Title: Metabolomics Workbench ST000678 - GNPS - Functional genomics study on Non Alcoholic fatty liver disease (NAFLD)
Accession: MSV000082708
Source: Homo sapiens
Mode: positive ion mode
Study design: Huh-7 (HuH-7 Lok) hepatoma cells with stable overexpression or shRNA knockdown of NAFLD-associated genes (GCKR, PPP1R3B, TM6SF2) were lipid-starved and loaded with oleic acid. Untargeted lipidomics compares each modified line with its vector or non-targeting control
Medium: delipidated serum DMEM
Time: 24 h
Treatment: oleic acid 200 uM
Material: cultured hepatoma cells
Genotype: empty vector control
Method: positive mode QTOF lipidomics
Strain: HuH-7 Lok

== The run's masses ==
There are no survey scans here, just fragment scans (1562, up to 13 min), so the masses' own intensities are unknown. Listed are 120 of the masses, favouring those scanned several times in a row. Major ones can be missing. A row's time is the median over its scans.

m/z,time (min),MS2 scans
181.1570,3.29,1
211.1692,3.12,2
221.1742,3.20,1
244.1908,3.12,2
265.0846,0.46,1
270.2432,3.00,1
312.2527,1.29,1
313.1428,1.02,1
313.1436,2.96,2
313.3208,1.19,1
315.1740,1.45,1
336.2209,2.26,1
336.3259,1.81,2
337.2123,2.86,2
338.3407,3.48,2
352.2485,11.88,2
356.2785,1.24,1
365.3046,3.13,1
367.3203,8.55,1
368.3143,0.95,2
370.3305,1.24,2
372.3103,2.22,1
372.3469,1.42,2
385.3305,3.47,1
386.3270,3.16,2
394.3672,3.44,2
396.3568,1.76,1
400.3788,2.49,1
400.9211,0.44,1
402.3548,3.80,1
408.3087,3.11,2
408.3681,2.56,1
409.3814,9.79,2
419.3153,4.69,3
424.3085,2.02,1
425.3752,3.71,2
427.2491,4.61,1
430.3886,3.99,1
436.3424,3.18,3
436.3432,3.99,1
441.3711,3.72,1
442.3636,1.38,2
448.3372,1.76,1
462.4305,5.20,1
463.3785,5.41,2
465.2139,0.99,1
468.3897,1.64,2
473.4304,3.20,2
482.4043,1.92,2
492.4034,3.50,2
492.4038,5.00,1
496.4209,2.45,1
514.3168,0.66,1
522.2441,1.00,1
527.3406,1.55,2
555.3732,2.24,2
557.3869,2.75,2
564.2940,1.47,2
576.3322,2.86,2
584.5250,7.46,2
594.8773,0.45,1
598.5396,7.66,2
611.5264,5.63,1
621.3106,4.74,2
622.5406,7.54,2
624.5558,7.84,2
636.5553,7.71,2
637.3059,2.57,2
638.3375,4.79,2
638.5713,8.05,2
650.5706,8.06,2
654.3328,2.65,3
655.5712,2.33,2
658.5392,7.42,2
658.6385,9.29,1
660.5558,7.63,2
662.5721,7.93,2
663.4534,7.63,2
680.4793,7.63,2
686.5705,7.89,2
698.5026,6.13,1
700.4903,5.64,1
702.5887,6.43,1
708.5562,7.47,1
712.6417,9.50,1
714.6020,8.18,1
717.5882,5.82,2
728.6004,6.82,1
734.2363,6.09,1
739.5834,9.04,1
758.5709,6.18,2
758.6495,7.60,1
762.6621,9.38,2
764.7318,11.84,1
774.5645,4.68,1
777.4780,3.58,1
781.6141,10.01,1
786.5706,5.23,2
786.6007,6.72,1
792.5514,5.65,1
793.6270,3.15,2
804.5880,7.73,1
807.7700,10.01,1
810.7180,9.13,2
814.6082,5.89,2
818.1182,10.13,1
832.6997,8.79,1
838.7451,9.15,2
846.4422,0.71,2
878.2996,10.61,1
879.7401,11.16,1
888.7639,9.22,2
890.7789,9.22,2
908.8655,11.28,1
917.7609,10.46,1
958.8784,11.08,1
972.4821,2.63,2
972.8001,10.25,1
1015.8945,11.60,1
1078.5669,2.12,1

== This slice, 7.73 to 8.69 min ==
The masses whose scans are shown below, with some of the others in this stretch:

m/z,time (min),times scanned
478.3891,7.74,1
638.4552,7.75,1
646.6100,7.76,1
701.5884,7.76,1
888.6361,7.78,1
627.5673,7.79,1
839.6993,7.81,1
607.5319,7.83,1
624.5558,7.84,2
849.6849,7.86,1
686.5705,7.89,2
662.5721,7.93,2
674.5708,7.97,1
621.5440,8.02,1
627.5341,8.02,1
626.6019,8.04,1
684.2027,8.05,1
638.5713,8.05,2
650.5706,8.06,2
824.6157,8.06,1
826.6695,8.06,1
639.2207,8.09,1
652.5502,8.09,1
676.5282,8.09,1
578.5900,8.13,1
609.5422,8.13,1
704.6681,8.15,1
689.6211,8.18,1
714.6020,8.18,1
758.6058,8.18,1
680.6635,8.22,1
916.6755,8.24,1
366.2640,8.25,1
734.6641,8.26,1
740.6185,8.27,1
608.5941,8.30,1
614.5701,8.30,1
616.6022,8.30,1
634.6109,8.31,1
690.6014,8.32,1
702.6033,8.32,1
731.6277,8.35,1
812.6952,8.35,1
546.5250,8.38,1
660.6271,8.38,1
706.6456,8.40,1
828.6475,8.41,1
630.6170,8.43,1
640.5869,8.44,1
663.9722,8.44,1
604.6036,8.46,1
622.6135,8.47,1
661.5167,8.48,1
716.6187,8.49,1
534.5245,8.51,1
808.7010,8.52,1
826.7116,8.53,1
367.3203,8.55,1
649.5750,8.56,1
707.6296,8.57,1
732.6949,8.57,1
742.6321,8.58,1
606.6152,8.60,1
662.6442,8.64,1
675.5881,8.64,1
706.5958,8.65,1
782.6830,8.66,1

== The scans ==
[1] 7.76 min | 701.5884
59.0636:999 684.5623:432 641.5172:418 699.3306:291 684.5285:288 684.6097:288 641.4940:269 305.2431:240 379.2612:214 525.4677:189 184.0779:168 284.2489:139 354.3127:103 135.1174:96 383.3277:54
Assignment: Neutral losses: NH3 to 684.5623. Small ions: 135.1174 C10H15+.

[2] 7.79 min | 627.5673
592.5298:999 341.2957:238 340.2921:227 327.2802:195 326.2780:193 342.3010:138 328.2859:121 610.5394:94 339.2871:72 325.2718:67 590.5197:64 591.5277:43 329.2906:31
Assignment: The ion is C37H75N2O5+. Another ion of the same compound would help confirm this. (p = 0.95).
Fragment ions:
  325.2718 C20H37O3+
  327.2802 C22H35N2+
  328.2859 C19H38NO3+
  339.2871 C21H39O3+
  341.2957 C23H37N2+
  342.3010 C20H40NO3+
  592.5298 C37H70NO4+ (H2O + NH3 lost)
  610.5394 C37H72NO5+ (NH3 lost)

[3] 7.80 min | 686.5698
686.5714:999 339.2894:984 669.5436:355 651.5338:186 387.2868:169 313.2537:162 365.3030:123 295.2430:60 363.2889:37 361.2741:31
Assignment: [M+NH4]+ of DG 18:1_22:5, C43H72O5 (rule-based lipid annotation).
Fragment ions:
  295.2430 C22H31+
  313.2537 C22H33O+
  339.2894 C21H39O3+
  365.3030 C23H41O3+
  387.2868 C25H39O3+
  651.5338 C43H71O4+ (H2O + NH3 lost)
  669.5436 C43H73O5+ (NH3 lost)
  686.5714 C43H76NO5+ precursor

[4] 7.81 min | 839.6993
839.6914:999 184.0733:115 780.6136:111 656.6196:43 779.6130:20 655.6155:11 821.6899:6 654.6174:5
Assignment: Lipid: SM 44:3;O2 (C49H95N2O6P, [M+H]+).
Fragment ions:
  184.0733 C5H15NO4P+
  654.6174 C44H80NO2+
  821.6899 C49H94N2O5P+ (H2O lost)
  839.6914 C49H96N2O6P+ precursor

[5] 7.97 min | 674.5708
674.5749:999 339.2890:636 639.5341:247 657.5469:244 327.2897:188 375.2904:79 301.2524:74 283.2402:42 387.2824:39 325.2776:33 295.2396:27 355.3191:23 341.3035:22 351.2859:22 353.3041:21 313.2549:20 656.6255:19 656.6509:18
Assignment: [M+NH4]+ of DG 18:1_21:4, C42H72O5 (rule-based lipid annotation). Chain lengths come from the fragments; sn-positions and double-bond positions are open.
Fragment ions:
  283.2402 C21H31+
  301.2524 C21H33O+
  327.2897 C20H39O3+
  339.2890 C21H39O3+
  375.2904 C24H39O3+
  639.5341 C42H71O4+ (H2O + NH3 lost)
  657.5469 C42H73O5+ (NH3 lost)
  674.5749 C42H76NO5+ precursor

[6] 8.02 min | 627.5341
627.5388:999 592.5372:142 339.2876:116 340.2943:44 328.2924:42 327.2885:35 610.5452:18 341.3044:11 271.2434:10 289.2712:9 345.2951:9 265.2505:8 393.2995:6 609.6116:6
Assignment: Tentative composition C41H71O4+. Another ion of the same compound would help confirm this.

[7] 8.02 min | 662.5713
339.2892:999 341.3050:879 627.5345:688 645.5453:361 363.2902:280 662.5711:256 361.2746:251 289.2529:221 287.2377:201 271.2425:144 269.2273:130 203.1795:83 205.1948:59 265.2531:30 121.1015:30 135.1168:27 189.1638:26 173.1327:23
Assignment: DG 38:4, C41H72O5, [M+NH4]+; diacylglycerol by its class-specific fragments.
Fragment ions:
  203.1795 C15H23+
  205.1948 C15H25+
  269.2273 C20H29+
  271.2425 C20H31+
  287.2377 C20H31O+
  289.2529 C20H33O+
  339.2892 C21H39O3+
  341.3050 C21H41O3+
  361.2746 C23H37O3+
  363.2902 C23H39O3+
  627.5345 C41H71O4+ (H2O + NH3 lost)
  645.5453 C41H73O5+ (NH3 lost)
  662.5711 C41H76NO5+ precursor

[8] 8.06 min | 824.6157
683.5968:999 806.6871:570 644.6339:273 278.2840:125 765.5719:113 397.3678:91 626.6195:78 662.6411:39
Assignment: PE 42:4, C47H86NO8P, [M+H]+; phosphatidylethanolamine by its class-specific fragments.
Fragment ions:
  278.2840 C19H36N+
  397.3678 C25H49O3+
  644.6339 C43H82NO2+
  683.5968 C45H79O4+

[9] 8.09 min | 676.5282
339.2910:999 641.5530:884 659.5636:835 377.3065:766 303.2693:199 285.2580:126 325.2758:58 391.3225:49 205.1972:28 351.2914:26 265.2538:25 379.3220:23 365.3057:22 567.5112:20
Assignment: Tentative composition C39H75KNO5+. Another ion of the same compound would help confirm this. (p = 0.88).
Fragment ions:
  285.2580 C21H33+
  303.2693 C21H35O+
  339.2910 C21H39O3+
  377.3065 C24H41O3+
  391.3225 C25H43O3+

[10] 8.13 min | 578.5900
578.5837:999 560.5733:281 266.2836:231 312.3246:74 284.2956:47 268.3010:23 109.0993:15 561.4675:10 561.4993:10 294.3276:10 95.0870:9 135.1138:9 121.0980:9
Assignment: The ion is C38H76NO2+. (p = 1.00).
Fragment ions:
  266.2836 C18H36N+
  268.3010 C18H38N+
  284.2956 C18H38NO+
  312.3246 C20H42NO+
  560.5733 C38H74NO+ (H2O lost)
  578.5837 C38H76NO2+ precursor

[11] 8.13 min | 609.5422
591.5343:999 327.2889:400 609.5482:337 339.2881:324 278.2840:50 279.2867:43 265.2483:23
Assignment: Ion C38H73O5+, likely [M+H]+ of C38H72O5; structure open. (p = 0.98). Class: Glycerolipids.
Fragment ions:
  327.2889 C20H39O3+
  339.2881 C21H39O3+
  591.5343 C38H71O4+ (H2O lost)
  609.5482 C38H73O5+ precursor

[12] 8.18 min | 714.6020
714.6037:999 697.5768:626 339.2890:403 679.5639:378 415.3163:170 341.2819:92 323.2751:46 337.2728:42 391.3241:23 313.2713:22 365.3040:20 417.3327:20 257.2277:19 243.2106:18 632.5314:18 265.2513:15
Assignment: Ion C45H80NO5+, likely [M+NH4]+ of C45H76O5; structure open. (p = 0.99). Class: Glycerolipids.
Fragment ions:
  323.2751 C24H35+
  337.2728 C21H37O3+
  339.2890 C21H39O3+
  341.2819 C24H37O+
  679.5639 C45H75O4+ (H2O + NH3 lost)
  697.5768 C45H77O5+ (NH3 lost)
  714.6037 C45H80NO5+ precursor

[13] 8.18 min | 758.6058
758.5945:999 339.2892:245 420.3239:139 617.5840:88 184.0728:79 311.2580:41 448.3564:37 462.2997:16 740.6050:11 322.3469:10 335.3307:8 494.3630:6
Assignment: The ion is C43H85NO7P+. (p = 0.99). Class: Glycerophospholipids.
Fragment ions:
  184.0728 C5H15NO4P+
  311.2580 C19H35O3+
  339.2892 C21H39O3+
  420.3239 C22H47NO4P+
  448.3564 C24H51NO4P+
  462.2997 C23H45NO6P+
  617.5840 C41H77O3+

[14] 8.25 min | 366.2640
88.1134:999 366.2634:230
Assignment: Tentative composition C21H36NO4+. A better scan would help confirm this.

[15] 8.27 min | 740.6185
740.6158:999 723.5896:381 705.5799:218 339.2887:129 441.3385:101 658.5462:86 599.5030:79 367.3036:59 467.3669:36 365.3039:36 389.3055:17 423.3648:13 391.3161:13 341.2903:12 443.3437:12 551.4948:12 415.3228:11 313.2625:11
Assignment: diacylglycerol; DG 18:1_26:6; C47H78O5; [M+NH4]+.
Fragment ions:
  339.2887 C21H39O3+
  365.3039 C23H41O3+
  389.3055 C25H41O3+
  441.3385 C29H45O3+
  599.5030 C39H67O4+
  705.5799 C47H77O4+ (H2O + NH3 lost)
  723.5896 C47H79O5+ (NH3 lost)
  740.6158 C47H82NO5+ precursor

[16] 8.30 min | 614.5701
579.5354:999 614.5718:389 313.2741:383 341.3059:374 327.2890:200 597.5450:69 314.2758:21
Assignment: [M+NH4]+ of DG 34:0, C37H72O5 (rule-based lipid annotation).
Fragment ions:
  313.2741 C19H37O3+
  327.2890 C20H39O3+
  341.3059 C21H41O3+
  579.5354 C37H71O4+ (H2O + NH3 lost)
  597.5450 C37H73O5+ (NH3 lost)
  614.5718 C37H76NO5+ precursor

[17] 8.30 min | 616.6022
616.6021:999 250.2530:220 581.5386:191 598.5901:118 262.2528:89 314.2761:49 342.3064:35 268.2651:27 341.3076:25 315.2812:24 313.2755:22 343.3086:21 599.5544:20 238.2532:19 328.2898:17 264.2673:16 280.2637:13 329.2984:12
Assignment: Ion C41H78NO2+, likely [M+H-H2O]+ of C41H79NO3; structure open. (p = 0.97). Class: Sphingolipids.
Fragment ions:
  238.2532 C16H32N+
  250.2530 C17H32N+
  262.2528 C18H32N+
  264.2673 C18H34N+
  280.2637 C18H34NO+
  598.5901 C41H76NO+ (H2O lost)
  616.6021 C41H78NO2+ precursor

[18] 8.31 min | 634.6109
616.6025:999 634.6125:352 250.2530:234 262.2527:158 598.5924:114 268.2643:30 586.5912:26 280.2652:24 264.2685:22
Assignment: Comes out with scan 17, and the two masses fit one molecule, C41H79NO3, as [M+H-H2O]+ there and [M+H]+ here. That would make the ion C41H80NO3+.
Fragment ions:
  250.2530 C17H32N+
  262.2527 C18H32N+
  598.5924 C41H76NO+ (2 H2O lost)
  616.6025 C41H78NO2+ (H2O lost)
  634.6125 C41H80NO3+ precursor

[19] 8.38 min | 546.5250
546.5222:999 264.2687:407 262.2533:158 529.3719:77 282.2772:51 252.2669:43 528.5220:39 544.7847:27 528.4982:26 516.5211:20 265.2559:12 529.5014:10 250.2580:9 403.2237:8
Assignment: Cer 36:2;O2, C36H69NO3, [M+H-H2O]+; ceramide by its class-specific fragments.
Fragment ions:
  252.2669 C17H34N+
  262.2533 C18H32N+
  264.2687 C18H34N+
  546.5222 C36H68NO2+ precursor

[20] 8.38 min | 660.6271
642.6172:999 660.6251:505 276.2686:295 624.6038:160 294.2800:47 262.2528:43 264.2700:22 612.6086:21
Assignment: Ion C43H82NO3+, likely [M+H]+ of C43H81NO3; structure open. (p = 0.97). Class: Sphingolipids.
Fragment ions:
  262.2528 C18H32N+
  276.2686 C19H34N+
  294.2800 C19H36NO+
  624.6038 C43H78NO+ (2 H2O lost)
  642.6172 C43H80NO2+ (H2O lost)
  660.6251 C43H82NO3+ precursor

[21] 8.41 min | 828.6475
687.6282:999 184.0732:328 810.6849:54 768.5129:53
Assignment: The ion is C47H91NO8P+. (p = 0.99). Class: Glycerophospholipids.
Fragment ions:
  184.0732 C5H15NO4P+
  687.6282 C45H83O4+

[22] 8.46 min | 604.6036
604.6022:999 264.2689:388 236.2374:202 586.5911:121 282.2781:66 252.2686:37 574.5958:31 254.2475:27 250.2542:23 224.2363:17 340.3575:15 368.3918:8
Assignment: The ion is C40H78NO2+. (p = 0.99). Class: Sphingolipids.
Fragment ions:
  224.2363 C15H30N+
  236.2374 C16H30N+
  250.2542 C17H32N+
  252.2686 C17H34N+
  254.2475 C16H32NO+
  264.2689 C18H34N+
  282.2781 C18H36NO+
  586.5911 C40H76NO+ (H2O lost)
  604.6022 C40H78NO2+ precursor

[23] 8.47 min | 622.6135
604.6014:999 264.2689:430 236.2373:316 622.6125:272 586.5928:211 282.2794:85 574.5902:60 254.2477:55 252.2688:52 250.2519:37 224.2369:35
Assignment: Level 3: Cer 40:1;O2 | C40H79NO3 | [M+H]+.
Fragment ions:
  236.2373 C16H30N+
  252.2688 C17H34N+
  254.2477 C16H32NO+
  264.2689 C18H34N+
  282.2794 C18H36NO+
  574.5902 C39H76NO+ (CH4O2 lost)
  586.5928 C40H76NO+ (2 H2O lost)
  604.6014 C40H78NO2+ (H2O lost)
  622.6125 C40H80NO3+ precursor

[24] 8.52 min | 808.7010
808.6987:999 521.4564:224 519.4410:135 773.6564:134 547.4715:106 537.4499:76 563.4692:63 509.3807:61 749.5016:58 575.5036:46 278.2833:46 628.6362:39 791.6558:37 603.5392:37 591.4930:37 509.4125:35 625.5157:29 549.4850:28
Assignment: A weak lead: HexCer 43:1;O2, C49H95NO8, [M+H-H2O]+. Another ion of the same compound would help confirm this. (p = 0.56).
Fragment ions:
  278.2833 C19H36N+
  509.3807 C30H53O6+
  519.4410 C33H59O4+
  521.4564 C33H61O4+
  537.4499 C33H61O5+
  547.4715 C35H63O4+
  549.4850 C35H65O4+
  563.4692 C35H63O5+
  575.5036 C37H67O4+
  628.6362 C43H82NO+
  808.6987 C49H94NO7+ precursor

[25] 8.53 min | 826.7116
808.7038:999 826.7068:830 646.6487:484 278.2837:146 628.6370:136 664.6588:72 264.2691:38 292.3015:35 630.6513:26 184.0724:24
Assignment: Ion C49H96NO8+, likely [M+H]+ of C49H95NO8; structure open. (p = 0.99). Class: Sphingolipids.
Fragment ions:
  278.2837 C19H36N+
  628.6370 C43H82NO+
  646.6487 C43H84NO2+
  664.6588 C43H86NO3+
  808.7038 C49H94NO7+ (H2O lost)
  826.7068 C49H96NO8+ precursor

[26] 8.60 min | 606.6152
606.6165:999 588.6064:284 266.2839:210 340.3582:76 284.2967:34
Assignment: The ion is C40H80NO2+. (p = 1.00). Class: Sphingolipids.
Ranked candidates for C40H79NO2 [M+H]+:
  N-[(E,2S,3R)-3-hydroxyoctadec-4-en-2-yl]docosanamide, CCCCCCCCCCCCCC=CC(O)C(C)NC(=O)CCCCCCCCCCCCCCCCCCCCC 43%
  CCCCCCCCCCCCCC=CC(O)CCNC(=O)CCCCCCCCCCCCCCCCCCCCC (in silico) 3%
  CCCCCCCCCCCCCC=CCC(CO)NC(=O)CCCCCCCCCCCCCCCCCCCCC (in silico) 3%
  other 51%
Fragment ions:
  266.2839 C18H36N+
  340.3582 C22H46NO+
  588.6064 C40H78NO+ (H2O lost)
  606.6165 C40H80NO2+ precursor

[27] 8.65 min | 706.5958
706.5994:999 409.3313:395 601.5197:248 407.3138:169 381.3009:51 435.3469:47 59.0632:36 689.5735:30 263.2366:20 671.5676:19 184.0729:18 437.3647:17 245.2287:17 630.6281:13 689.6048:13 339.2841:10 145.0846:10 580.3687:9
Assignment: Tentative composition C43H80NO6+.
Fragment ions:
  263.2366 C18H31O+
  381.3009 C23H41O4+
  407.3138 C25H43O4+
  409.3313 C25H45O4+
  435.3469 C27H47O4+
  437.3647 C27H49O4+
  601.5197 C39H69O4+
  689.5735 C43H77O6+ (NH3 lost)
  706.5994 C43H80NO6+ precursor

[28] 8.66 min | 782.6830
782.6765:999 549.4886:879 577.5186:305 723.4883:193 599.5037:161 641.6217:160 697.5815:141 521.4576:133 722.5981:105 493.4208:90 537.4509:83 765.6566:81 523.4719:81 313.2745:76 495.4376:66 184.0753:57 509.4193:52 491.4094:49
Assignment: Tentative composition C47H92NO7+. This spectrum alone may not be enough to confirm it. (p = 0.51).
Fragment ions:
  184.0753 C12H10NO+
  313.2745 C19H37O3+
  495.4376 C31H59O4+
  509.4193 C31H57O5+
  521.4576 C33H61O4+
  523.4719 C33H63O4+
  537.4509 C33H61O5+
  549.4886 C35H65O4+
  577.5186 C37H69O4+
  641.6217 C44H81O2+
  765.6566 C47H89O7+ (NH3 lost)

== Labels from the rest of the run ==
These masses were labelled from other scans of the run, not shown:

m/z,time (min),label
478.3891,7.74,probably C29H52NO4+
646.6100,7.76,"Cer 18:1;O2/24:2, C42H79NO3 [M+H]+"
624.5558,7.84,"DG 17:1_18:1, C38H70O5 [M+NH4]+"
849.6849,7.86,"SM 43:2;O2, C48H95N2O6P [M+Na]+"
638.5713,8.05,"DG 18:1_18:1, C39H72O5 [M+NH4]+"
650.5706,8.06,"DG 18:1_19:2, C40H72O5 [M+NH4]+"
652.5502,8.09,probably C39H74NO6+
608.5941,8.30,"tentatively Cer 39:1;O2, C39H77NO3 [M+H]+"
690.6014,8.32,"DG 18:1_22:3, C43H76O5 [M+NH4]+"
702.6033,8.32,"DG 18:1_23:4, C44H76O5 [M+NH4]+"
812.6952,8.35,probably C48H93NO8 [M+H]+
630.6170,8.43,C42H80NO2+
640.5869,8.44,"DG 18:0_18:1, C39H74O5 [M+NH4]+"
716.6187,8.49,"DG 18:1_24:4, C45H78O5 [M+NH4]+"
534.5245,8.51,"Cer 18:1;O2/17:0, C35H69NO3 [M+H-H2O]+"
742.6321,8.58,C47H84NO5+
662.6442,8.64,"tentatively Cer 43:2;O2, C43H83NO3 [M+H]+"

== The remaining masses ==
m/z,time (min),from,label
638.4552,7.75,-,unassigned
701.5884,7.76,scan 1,unassigned
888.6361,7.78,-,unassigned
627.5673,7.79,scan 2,probably C37H75N2O5+
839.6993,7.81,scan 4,"SM 44:3;O2, C49H95N2O6P [M+H]+"
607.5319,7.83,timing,probably [M+H]+ of the molecule that gives 624.5558 (DG 17:1_18:1)
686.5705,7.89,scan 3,"DG 18:1_22:5, C43H72O5 [M+NH4]+"
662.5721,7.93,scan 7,"DG 38:4, C41H72O5 [M+NH4]+"
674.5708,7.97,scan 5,"DG 18:1_21:4, C42H72O5 [M+NH4]+"
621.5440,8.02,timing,probably [M+H]+ of the molecule that gives 638.5713 (DG 18:1_18:1)
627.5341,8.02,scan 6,tentatively C41H71O4+
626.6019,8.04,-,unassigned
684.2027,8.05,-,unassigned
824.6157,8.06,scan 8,"PE 42:4, C47H86NO8P [M+H]+"
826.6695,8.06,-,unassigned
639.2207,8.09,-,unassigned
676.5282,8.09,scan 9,tentatively C39H75KNO5+
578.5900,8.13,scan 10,C38H76NO2+
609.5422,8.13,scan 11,probably C38H72O5 [M+H]+
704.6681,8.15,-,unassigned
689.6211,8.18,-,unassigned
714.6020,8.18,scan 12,probably C45H76O5 [M+NH4]+
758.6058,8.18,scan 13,C43H85NO7P+
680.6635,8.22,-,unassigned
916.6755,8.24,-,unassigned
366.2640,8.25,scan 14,tentatively C21H36NO4+
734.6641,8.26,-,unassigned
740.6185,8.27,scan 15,"DG 18:1_26:6, C47H78O5 [M+NH4]+"
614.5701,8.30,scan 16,"DG 34:0, C37H72O5 [M+NH4]+"
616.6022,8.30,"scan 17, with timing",probably [M+H-H2O]+ of the molecule that gives 634.6109 (C41H79NO3)
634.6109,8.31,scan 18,probably C41H79NO3 [M+H]+
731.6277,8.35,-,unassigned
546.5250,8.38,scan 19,"Cer 36:2;O2, C36H69NO3 [M+H-H2O]+"
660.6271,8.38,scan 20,probably C43H81NO3 [M+H]+
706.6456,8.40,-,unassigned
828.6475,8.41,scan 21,C47H91NO8P+
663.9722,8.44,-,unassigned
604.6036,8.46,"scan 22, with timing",probably [M+H-H2O]+ of the molecule that gives 622.6135 (Cer 40:1;O2)
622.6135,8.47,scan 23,"Cer 40:1;O2, C40H79NO3 [M+H]+"
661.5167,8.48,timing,probably [M+K]+ of the molecule that gives 640.5869 (DG 18:0_18:1)
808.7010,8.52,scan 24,"tentatively HexCer 43:1;O2, C49H95NO8 [M+H-H2O]+"
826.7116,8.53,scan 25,probably C49H95NO8 [M+H]+
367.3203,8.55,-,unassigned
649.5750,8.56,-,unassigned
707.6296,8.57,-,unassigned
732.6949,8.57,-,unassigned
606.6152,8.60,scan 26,C40H80NO2+
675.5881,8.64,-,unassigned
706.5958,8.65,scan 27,tentatively C43H80NO6+
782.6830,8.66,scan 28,tentatively C47H92NO7+

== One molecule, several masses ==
- At 7.84 min, 2 masses probably come from one molecule, DG 17:1_18:1 (C38H70O5): 624.5558 [M+NH4]+ and 607.5319 [M+H]+.
- At 8.05 min, 2 masses probably come from one molecule, DG 18:1_18:1 (C39H72O5): 638.5713 [M+NH4]+ and 621.5440 [M+H]+.
- At 8.31 min, 2 masses probably come from one molecule, C41H79NO3: 634.6109 [M+H]+ and 616.6022 [M+H-H2O]+.
- At 8.44 min, 2 masses probably come from one molecule, DG 18:0_18:1 (C39H74O5): 640.5869 [M+NH4]+ and 661.5167 [M+K]+.
- At 8.47 min, 2 masses probably come from one molecule, Cer 40:1;O2 (C40H79NO3): 622.6135 [M+H]+ and 604.6036 [M+H-H2O]+.